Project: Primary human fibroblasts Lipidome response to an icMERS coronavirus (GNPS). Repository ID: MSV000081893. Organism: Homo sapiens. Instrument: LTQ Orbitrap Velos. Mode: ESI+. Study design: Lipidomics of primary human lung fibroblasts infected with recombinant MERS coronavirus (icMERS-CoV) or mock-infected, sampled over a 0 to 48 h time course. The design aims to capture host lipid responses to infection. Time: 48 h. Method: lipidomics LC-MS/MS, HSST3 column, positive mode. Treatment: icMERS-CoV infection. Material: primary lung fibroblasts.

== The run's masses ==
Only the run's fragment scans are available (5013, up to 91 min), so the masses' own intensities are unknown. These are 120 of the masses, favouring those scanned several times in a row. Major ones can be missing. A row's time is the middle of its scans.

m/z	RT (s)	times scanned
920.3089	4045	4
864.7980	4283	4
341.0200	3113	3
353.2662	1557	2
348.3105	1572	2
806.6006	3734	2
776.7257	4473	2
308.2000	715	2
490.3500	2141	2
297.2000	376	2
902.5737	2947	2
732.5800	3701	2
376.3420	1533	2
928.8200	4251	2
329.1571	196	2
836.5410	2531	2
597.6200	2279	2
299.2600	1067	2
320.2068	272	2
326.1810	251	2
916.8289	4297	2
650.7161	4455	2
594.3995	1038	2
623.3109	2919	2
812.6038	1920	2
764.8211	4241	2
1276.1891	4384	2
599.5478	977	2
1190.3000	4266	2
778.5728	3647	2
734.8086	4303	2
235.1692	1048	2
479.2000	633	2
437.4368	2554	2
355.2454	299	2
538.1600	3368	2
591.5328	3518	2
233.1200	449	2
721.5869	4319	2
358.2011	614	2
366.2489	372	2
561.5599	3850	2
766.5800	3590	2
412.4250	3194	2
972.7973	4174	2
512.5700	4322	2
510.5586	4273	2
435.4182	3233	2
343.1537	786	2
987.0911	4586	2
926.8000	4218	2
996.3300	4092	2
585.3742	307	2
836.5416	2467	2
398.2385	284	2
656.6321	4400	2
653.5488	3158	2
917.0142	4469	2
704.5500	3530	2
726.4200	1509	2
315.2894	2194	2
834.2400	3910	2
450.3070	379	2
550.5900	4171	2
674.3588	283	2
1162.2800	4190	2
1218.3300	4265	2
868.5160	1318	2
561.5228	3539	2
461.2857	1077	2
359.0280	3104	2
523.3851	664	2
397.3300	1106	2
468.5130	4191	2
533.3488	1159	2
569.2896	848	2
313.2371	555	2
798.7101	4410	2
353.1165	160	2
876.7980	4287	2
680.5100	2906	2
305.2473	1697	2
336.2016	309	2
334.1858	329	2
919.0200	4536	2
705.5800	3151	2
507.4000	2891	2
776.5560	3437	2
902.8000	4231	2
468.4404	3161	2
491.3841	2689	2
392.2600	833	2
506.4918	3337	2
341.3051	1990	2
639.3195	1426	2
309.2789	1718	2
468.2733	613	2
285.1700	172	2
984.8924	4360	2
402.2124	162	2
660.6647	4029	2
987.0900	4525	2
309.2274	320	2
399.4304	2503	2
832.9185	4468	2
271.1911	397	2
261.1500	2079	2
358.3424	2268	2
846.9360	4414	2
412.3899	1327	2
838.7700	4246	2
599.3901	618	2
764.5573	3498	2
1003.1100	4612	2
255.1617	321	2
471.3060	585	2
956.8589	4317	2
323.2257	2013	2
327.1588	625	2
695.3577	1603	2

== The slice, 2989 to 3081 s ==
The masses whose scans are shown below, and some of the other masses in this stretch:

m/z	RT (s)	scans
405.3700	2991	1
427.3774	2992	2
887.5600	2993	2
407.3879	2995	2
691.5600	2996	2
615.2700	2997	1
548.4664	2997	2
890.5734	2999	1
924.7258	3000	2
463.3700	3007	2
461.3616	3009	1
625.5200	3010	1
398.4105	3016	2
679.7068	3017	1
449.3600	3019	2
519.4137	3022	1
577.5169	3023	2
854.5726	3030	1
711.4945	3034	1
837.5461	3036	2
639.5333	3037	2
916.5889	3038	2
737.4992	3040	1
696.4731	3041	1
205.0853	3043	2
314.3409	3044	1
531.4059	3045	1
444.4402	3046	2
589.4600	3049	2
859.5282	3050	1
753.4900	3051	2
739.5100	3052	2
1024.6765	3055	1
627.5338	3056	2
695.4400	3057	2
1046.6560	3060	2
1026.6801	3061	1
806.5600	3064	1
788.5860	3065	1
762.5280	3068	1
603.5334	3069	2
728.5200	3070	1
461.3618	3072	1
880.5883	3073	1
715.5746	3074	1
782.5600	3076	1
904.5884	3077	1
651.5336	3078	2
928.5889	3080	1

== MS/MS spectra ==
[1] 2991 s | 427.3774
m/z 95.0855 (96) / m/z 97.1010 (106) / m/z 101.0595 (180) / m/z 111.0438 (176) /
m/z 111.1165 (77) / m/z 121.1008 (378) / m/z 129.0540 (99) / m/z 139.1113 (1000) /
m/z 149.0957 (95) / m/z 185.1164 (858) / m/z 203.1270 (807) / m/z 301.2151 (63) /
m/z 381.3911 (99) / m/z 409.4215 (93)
Likely formula C26H50O4 ([M+H]+, ion C26H51O4+). (p = 0.96).
Annotated peaks: 95.0855 C7H11+; 97.1010 C7H13+; 101.0595 C5H9O2+; 111.0438 C6H7O2+; 111.1165 C8H15+; 121.1008 C9H13+; 129.0540 C6H9O3+; 139.1113 C9H15O+; 149.0957 C10H13O+; 185.1164 C10H17O3+; 203.1270 C10H19O4+
Possible structures for C26H50O4 [M+H]+ (probability): 0.22 bis (2ethylhexyl) sebacate, CCCCC(CC)COC(=O)CCCCCCCCC(=O)OCC(CC)CCCC; 0.09 Dioctyl sebacate, CCCCCCCCOC(=O)CCCCCCCCC(=O)OCCCCCCCC; 0.69 other

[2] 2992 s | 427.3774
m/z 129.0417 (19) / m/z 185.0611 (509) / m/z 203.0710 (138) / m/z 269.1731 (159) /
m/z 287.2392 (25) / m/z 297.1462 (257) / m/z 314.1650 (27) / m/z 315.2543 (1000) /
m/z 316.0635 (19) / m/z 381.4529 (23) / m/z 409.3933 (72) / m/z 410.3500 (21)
Ion formula C26H51O4+; adduct and structure open. A better scan would help confirm this.

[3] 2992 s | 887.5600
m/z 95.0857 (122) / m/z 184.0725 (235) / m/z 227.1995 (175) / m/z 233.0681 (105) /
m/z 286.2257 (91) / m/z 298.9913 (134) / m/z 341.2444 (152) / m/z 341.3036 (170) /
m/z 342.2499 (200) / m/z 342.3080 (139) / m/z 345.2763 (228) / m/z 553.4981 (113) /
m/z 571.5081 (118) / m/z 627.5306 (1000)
Likely formula C47H83O13P ([M+H]+, ion C47H84O13P+). (p = 0.90).
Annotated peaks: 95.0857 C7H11+; 227.1995 C14H27O2+; 341.3036 C21H41O3+; 345.2763 C23H37O2+; 553.4981 C38H65O2+; 571.5081 C38H67O3+

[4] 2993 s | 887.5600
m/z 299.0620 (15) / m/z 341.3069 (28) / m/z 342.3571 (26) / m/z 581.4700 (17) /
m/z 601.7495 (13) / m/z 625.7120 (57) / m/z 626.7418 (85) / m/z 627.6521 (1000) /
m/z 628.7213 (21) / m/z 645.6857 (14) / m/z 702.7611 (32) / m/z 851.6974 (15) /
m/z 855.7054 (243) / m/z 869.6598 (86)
Ion formula C47H84O13P+; adduct and structure open. A better scan would help confirm this. Much of the strong signal is not assigned to this ion.

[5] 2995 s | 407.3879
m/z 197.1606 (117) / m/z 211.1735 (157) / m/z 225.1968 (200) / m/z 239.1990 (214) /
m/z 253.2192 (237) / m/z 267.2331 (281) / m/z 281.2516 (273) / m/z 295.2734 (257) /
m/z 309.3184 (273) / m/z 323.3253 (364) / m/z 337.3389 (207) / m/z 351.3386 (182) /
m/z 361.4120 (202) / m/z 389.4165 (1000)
Ion formula C27H51O2+; adduct and structure open. A better scan would help confirm this. Much of the strong signal is not assigned to this ion.

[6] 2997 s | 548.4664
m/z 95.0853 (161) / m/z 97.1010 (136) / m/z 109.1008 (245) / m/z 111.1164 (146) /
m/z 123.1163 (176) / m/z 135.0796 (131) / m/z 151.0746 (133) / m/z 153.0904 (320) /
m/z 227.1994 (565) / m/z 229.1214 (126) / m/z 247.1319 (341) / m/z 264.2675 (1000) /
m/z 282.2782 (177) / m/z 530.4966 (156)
Ion formula probably C34H62NO4+. (p = 0.57).
Annotated peaks: 95.0853 C7H11+; 97.1010 C7H13+; 109.1008 C8H13+; 111.1164 C8H15+; 123.1163 C9H15+; 135.0796 C9H11O+; 151.0746 C9H11O2+; 153.0904 C9H13O2+; 227.1994 C14H27O2+; 229.1214 C15H17O2+; 247.1319 C15H19O3+; 264.2675 C18H34N+; 282.2782 C18H36NO+

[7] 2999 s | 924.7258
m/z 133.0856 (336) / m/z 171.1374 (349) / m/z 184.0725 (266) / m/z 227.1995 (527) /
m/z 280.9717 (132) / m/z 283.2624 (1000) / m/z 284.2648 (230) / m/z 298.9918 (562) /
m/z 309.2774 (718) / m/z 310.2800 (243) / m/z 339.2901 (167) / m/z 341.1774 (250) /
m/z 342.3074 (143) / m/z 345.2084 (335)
Unassigned.

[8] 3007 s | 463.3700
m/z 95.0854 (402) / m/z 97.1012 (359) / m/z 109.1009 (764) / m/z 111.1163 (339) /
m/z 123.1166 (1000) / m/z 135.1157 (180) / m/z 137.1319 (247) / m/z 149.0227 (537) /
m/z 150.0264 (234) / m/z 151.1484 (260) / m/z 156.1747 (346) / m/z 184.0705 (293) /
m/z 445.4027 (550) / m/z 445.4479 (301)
Small ions: 156.1747 C10H22N+, 151.1484 C11H19+, 137.1319 C10H17+, 123.1166 C9H15+, 111.1163 C8H15+, 109.1009 C8H13+, 97.1012 C7H13+, 95.0854 C7H11+.

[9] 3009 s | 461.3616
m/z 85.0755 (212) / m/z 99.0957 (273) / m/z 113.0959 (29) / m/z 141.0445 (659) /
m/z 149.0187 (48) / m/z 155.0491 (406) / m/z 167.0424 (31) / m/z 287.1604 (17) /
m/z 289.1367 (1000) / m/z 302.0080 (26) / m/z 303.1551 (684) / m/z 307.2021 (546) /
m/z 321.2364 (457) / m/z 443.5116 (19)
Ion formula probably C29H49O4+. A better scan would help confirm this. Much of the strong signal is not assigned to this ion.

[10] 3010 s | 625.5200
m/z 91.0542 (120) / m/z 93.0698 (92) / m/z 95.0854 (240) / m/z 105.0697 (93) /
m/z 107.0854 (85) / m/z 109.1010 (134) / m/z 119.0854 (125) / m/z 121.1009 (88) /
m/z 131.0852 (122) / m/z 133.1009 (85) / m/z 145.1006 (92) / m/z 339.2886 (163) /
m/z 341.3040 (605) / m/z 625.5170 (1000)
Likely formula C41H70O5 ([M+H-H2O]+, ion C41H69O4+). (p = 0.82). Likely class: Glycerolipids. A better scan would help confirm this.
Annotated peaks: 91.0542 C7H7+; 93.0698 C7H9+; 95.0854 C7H11+; 105.0697 C8H9+; 107.0854 C8H11+; 109.1010 C8H13+; 119.0854 C9H11+; 121.1009 C9H13+; 131.0852 C10H11+; 133.1009 C10H13+; 145.1006 C11H13+; 339.2886 C21H39O3+; 341.3040 C21H41O3+; 625.5170 precursor

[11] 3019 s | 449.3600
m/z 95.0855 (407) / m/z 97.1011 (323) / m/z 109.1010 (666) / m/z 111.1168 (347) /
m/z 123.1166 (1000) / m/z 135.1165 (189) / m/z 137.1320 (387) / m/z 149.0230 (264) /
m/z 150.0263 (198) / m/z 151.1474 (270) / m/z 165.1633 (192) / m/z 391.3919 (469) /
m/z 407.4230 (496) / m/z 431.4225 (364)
Small ions: 165.1633 C12H21+, 137.1320 C10H17+, 135.1165 C10H15+, 123.1166 C9H15+, 111.1168 C8H15+, 109.1010 C8H13+, 97.1011 C7H13+, 95.0855 C7H11+.

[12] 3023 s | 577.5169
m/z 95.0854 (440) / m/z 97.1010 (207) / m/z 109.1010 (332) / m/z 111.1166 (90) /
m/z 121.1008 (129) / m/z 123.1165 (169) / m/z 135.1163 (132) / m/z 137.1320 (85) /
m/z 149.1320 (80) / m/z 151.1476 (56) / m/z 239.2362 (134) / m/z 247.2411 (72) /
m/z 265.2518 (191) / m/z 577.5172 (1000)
Ion formula C37H69O4+; adduct and structure open. (p = 1.00).
Annotated peaks: 95.0854 C7H11+; 97.1010 C7H13+; 109.1010 C8H13+; 111.1166 C8H15+; 121.1008 C9H13+; 123.1165 C9H15+; 135.1163 C10H15+; 137.1320 C10H17+; 149.1320 C11H17+; 151.1476 C11H19+; 239.2362 C16H31O+; 247.2411 C18H31+; 265.2518 C18H33O+; 577.5172 precursor

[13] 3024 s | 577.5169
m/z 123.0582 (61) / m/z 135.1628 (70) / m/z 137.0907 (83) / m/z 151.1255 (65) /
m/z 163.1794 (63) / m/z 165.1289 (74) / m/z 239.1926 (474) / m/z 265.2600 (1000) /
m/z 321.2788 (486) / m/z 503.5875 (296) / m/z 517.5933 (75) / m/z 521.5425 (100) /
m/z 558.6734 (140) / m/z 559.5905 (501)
Ion formula probably C37H69O4+.

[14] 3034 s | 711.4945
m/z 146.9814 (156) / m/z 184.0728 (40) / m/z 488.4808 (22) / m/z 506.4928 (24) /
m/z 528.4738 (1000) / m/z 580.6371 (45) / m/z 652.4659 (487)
Ion formula probably C38H73NaO8P+. This ion alone may not settle the call. (p = 0.74).
Annotated peaks: 146.9814 C2H5NaO4P+

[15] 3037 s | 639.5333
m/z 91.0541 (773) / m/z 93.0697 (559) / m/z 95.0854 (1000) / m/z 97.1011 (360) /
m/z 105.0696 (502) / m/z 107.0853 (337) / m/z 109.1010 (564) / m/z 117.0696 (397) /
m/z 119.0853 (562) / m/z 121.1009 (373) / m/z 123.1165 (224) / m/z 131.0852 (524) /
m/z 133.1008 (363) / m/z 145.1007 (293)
Ion formula probably C42H71O4+.
Annotated peaks: 91.0541 C7H7+; 93.0697 C7H9+; 95.0854 C7H11+; 97.1011 C7H13+; 105.0696 C8H9+; 107.0853 C8H11+; 109.1010 C8H13+; 117.0696 C9H9+; 119.0853 C9H11+; 121.1009 C9H13+; 123.1165 C9H15+; 131.0852 C10H11+; 133.1008 C10H13+; 145.1007 C11H13+

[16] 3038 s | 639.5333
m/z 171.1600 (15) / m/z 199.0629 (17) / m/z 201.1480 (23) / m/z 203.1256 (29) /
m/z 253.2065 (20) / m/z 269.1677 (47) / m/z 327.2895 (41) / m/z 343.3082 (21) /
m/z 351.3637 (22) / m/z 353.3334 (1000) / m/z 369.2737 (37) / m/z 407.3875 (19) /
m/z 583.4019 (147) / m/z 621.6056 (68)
Ion formula C42H71O4+; adduct and structure open. A better scan would help confirm this. Much of the strong signal is not assigned to this ion.

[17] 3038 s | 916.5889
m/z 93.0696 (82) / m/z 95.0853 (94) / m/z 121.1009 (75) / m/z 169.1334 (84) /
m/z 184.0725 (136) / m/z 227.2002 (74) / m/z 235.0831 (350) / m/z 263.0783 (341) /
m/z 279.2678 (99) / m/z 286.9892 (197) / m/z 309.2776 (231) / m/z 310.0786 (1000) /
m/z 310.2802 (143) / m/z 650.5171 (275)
Small ions: 121.1009 C9H13+, 95.0853 C7H11+, 93.0696 C7H9+.

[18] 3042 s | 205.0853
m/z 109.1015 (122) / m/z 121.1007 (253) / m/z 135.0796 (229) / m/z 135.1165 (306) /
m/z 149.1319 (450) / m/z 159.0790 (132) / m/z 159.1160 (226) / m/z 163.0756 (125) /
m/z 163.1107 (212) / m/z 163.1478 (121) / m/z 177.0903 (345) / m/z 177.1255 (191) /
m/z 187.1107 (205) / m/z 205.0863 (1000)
Ion formula C12H13O3+; adduct and structure open. A better scan would help confirm this.

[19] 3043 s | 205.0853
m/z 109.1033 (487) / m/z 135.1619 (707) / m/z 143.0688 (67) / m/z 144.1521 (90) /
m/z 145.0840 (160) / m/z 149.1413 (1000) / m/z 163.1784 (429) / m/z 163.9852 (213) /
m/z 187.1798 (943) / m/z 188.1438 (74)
Ion formula probably C12H13O3+. A better scan would help confirm this. Much of the strong signal is not assigned to this ion.

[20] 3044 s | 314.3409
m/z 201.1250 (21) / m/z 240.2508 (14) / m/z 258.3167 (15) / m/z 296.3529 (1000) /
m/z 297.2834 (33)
Ion formula probably C20H44NO+. A better scan would help confirm this. Much of the strong signal is not assigned to this ion.

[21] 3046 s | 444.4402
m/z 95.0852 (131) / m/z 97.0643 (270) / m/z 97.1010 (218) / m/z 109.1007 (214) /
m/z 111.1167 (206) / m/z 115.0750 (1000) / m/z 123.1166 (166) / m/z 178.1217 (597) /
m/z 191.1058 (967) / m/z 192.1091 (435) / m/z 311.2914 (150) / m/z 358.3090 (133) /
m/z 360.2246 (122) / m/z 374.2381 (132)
Ion formula probably C27H58NO3+. A better scan would help confirm this.

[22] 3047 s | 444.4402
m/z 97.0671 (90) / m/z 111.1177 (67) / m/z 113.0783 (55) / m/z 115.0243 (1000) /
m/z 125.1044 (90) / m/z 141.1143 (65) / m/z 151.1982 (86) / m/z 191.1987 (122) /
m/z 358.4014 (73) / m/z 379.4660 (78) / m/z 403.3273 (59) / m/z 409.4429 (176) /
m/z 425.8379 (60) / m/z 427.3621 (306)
Ion formula probably C27H58NO3+. A better scan would help confirm this.

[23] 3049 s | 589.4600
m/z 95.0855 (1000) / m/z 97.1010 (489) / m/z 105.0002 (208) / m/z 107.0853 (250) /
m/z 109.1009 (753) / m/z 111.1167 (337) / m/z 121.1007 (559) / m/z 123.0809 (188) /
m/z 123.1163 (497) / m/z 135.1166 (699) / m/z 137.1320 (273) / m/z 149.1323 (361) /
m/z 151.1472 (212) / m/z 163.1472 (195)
Small ions: 149.1323 C11H17+, 137.1320 C10H17+, 135.1166 C10H15+, 123.1163 C9H15+, 121.1007 C9H13+, 111.1167 C8H15+, 109.1009 C8H13+, 107.0853 C8H11+, 97.1010 C7H13+, 95.0855 C7H11+. Formula candidates: C40H61O3+ 0.25.

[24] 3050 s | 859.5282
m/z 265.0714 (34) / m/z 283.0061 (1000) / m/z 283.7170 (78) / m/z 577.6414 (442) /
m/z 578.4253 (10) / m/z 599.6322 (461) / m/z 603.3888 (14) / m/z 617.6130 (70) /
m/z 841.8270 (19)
Likely formula C43H81O13P ([M+Na]+, ion C43H81NaO13P+). A better scan would help confirm this. (p = 0.70)

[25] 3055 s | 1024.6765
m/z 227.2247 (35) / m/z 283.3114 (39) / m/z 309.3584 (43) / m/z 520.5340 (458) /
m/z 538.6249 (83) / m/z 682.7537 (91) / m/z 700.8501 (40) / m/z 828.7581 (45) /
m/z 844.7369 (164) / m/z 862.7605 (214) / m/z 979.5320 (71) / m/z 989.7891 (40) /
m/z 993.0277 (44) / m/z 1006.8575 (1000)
Ion formula probably C52H98NO18+. This ion alone may not settle the call. Much of the strong signal is not assigned to this ion.

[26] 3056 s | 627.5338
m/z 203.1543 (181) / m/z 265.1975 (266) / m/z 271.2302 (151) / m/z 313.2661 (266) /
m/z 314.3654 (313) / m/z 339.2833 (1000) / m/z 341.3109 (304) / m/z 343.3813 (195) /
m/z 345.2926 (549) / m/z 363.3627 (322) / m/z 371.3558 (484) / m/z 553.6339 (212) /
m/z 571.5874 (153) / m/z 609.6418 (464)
Ion formula C41H71O4+; adduct and structure open. A better scan would help confirm this.

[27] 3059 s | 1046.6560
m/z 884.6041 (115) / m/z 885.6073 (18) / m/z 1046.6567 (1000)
Likely formula C52H97NO18 ([M+Na]+, ion C52H97NNaO18+). (p = 0.83).
Annotated peaks: 884.6041 C46H87NNaO13+; 1046.6567 precursor
Possible structures for C52H97NO18 [M+Na]+ (probability): 0.11 CCCCCCCCCCCCCC=CC(O)C(COC1OC(CO)C(OC2OC(CO)C(OC3OC(CO)C(O)C(O)C3O)C(O)C2O)C(O)C1O)NC(=O)CCCCCCCCCCCCCCC; 0.07 iGb3Cer d18:1/16:0, CCCCCCCCCCCCCC=CC(O)C(COC1OC(CO)C(OC2OC(CO)C(O)C(OC3OC(CO)C(O)C(O)C3O)C2O)C(O)C1O)NC(=O)CCCCCCCCCCCCCCC; 0.82 other

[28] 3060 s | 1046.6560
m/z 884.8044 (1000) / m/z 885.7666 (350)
Ion formula probably C52H97NNaO18+. A better scan would help confirm this.

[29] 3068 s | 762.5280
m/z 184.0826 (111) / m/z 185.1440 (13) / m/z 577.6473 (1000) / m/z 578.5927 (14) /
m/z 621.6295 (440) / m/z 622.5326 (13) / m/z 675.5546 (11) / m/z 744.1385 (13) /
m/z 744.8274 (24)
Ion formula probably C40H77NO10P+. Much of the strong signal is not assigned to this ion.

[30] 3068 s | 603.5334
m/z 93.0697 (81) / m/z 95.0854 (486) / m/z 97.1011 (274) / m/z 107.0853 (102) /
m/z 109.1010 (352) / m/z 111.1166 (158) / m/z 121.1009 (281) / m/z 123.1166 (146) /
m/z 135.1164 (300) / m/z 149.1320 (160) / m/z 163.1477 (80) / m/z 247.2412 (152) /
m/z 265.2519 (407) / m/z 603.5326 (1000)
Likely formula C39H72O5 ([M+H-H2O]+, ion C39H71O4+). (p = 0.96). Likely class: Glycerolipids.
Annotated peaks: 93.0697 C7H9+; 95.0854 C7H11+; 97.1011 C7H13+; 107.0853 C8H11+; 109.1010 C8H13+; 111.1166 C8H15+; 121.1009 C9H13+; 123.1166 C9H15+; 135.1164 C10H15+; 149.1320 C11H17+; 163.1477 C12H19+; 247.2412 C18H31+; 265.2519 C18H33O+; 603.5326 precursor

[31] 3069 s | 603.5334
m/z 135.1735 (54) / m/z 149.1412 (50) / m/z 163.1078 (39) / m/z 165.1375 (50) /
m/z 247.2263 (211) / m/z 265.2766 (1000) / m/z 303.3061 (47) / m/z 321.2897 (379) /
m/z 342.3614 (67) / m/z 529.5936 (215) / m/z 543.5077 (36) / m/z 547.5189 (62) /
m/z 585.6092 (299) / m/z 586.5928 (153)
Ion formula probably C39H71O4+. A better scan would help confirm this.

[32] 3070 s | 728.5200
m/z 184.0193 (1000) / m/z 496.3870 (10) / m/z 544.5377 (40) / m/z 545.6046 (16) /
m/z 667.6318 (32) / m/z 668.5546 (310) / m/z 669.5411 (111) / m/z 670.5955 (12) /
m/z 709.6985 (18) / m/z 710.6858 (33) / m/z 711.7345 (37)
Ion formula probably C38H76NNaO8P+. A better scan would help confirm this.

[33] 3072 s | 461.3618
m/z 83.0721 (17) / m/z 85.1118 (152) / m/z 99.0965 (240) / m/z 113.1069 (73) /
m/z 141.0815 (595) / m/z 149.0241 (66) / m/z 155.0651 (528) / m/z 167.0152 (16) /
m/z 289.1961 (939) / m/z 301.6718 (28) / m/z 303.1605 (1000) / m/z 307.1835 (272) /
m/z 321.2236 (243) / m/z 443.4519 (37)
Ion formula C29H49O4+; adduct and structure open. A better scan would help confirm this. Much of the strong signal is not assigned to this ion.

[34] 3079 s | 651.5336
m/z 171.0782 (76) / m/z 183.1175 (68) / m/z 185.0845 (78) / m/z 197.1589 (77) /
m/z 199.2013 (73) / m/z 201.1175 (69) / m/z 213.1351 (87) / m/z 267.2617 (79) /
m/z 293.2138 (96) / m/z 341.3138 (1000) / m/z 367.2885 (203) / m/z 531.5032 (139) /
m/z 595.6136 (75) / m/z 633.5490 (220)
Ion formula C43H71O4+; adduct and structure open. A better scan would help confirm this. Much of the strong signal is not assigned to this ion.

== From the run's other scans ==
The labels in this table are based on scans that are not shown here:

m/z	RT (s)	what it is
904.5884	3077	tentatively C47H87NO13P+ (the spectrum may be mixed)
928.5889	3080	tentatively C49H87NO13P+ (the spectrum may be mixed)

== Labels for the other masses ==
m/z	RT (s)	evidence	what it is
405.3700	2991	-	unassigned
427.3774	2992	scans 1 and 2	probably C26H50O4 [M+H]+
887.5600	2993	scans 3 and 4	probably C47H83O13P [M+H]+
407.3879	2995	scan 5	probably C27H51O2+ (the spectrum may be mixed)
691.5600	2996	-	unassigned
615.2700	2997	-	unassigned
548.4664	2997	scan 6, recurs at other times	tentatively C34H62NO4+ (perhaps background, or a peak's tail)
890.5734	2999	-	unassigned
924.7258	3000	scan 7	unassigned
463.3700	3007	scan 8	unassigned
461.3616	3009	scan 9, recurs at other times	tentatively C29H49O4+ (the spectrum may be mixed) (perhaps background, or a peak's tail)
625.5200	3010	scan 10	probably C41H70O5 [M+H-H2O]+
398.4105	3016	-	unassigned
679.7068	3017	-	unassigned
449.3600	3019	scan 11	unassigned
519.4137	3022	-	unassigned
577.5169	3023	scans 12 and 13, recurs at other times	C37H69O4+ (perhaps background, or a peak's tail)
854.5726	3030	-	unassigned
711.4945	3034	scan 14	tentatively C38H73NaO8P+
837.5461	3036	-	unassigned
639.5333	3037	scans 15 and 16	tentatively C42H71O4+
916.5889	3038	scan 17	unassigned
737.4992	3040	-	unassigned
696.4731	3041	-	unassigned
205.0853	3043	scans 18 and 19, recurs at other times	probably C12H13O3+ (perhaps background, or a peak's tail)
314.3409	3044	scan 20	tentatively C20H44NO+ (the spectrum may be mixed)
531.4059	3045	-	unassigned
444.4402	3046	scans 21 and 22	tentatively C27H58NO3+
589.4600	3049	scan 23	unassigned
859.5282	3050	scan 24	probably C43H81O13P [M+Na]+
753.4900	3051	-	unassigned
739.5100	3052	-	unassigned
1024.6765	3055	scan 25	tentatively C52H98NO18+ (the spectrum may be mixed)
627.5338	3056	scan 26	probably C41H71O4+
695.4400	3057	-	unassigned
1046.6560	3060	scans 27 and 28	probably C52H97NO18 [M+Na]+
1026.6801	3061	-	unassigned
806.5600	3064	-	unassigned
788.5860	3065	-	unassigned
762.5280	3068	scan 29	tentatively C40H77NO10P+ (the spectrum may be mixed)
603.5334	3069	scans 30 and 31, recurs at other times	probably C39H72O5 [M+H-H2O]+ (perhaps background, or a peak's tail)
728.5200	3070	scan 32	tentatively C38H76NNaO8P+
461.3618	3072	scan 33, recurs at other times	probably C29H49O4+ (the spectrum may be mixed) (perhaps background, or a peak's tail)
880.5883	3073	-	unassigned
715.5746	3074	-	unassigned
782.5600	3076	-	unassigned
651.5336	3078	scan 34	probably C43H71O4+ (the spectrum may be mixed)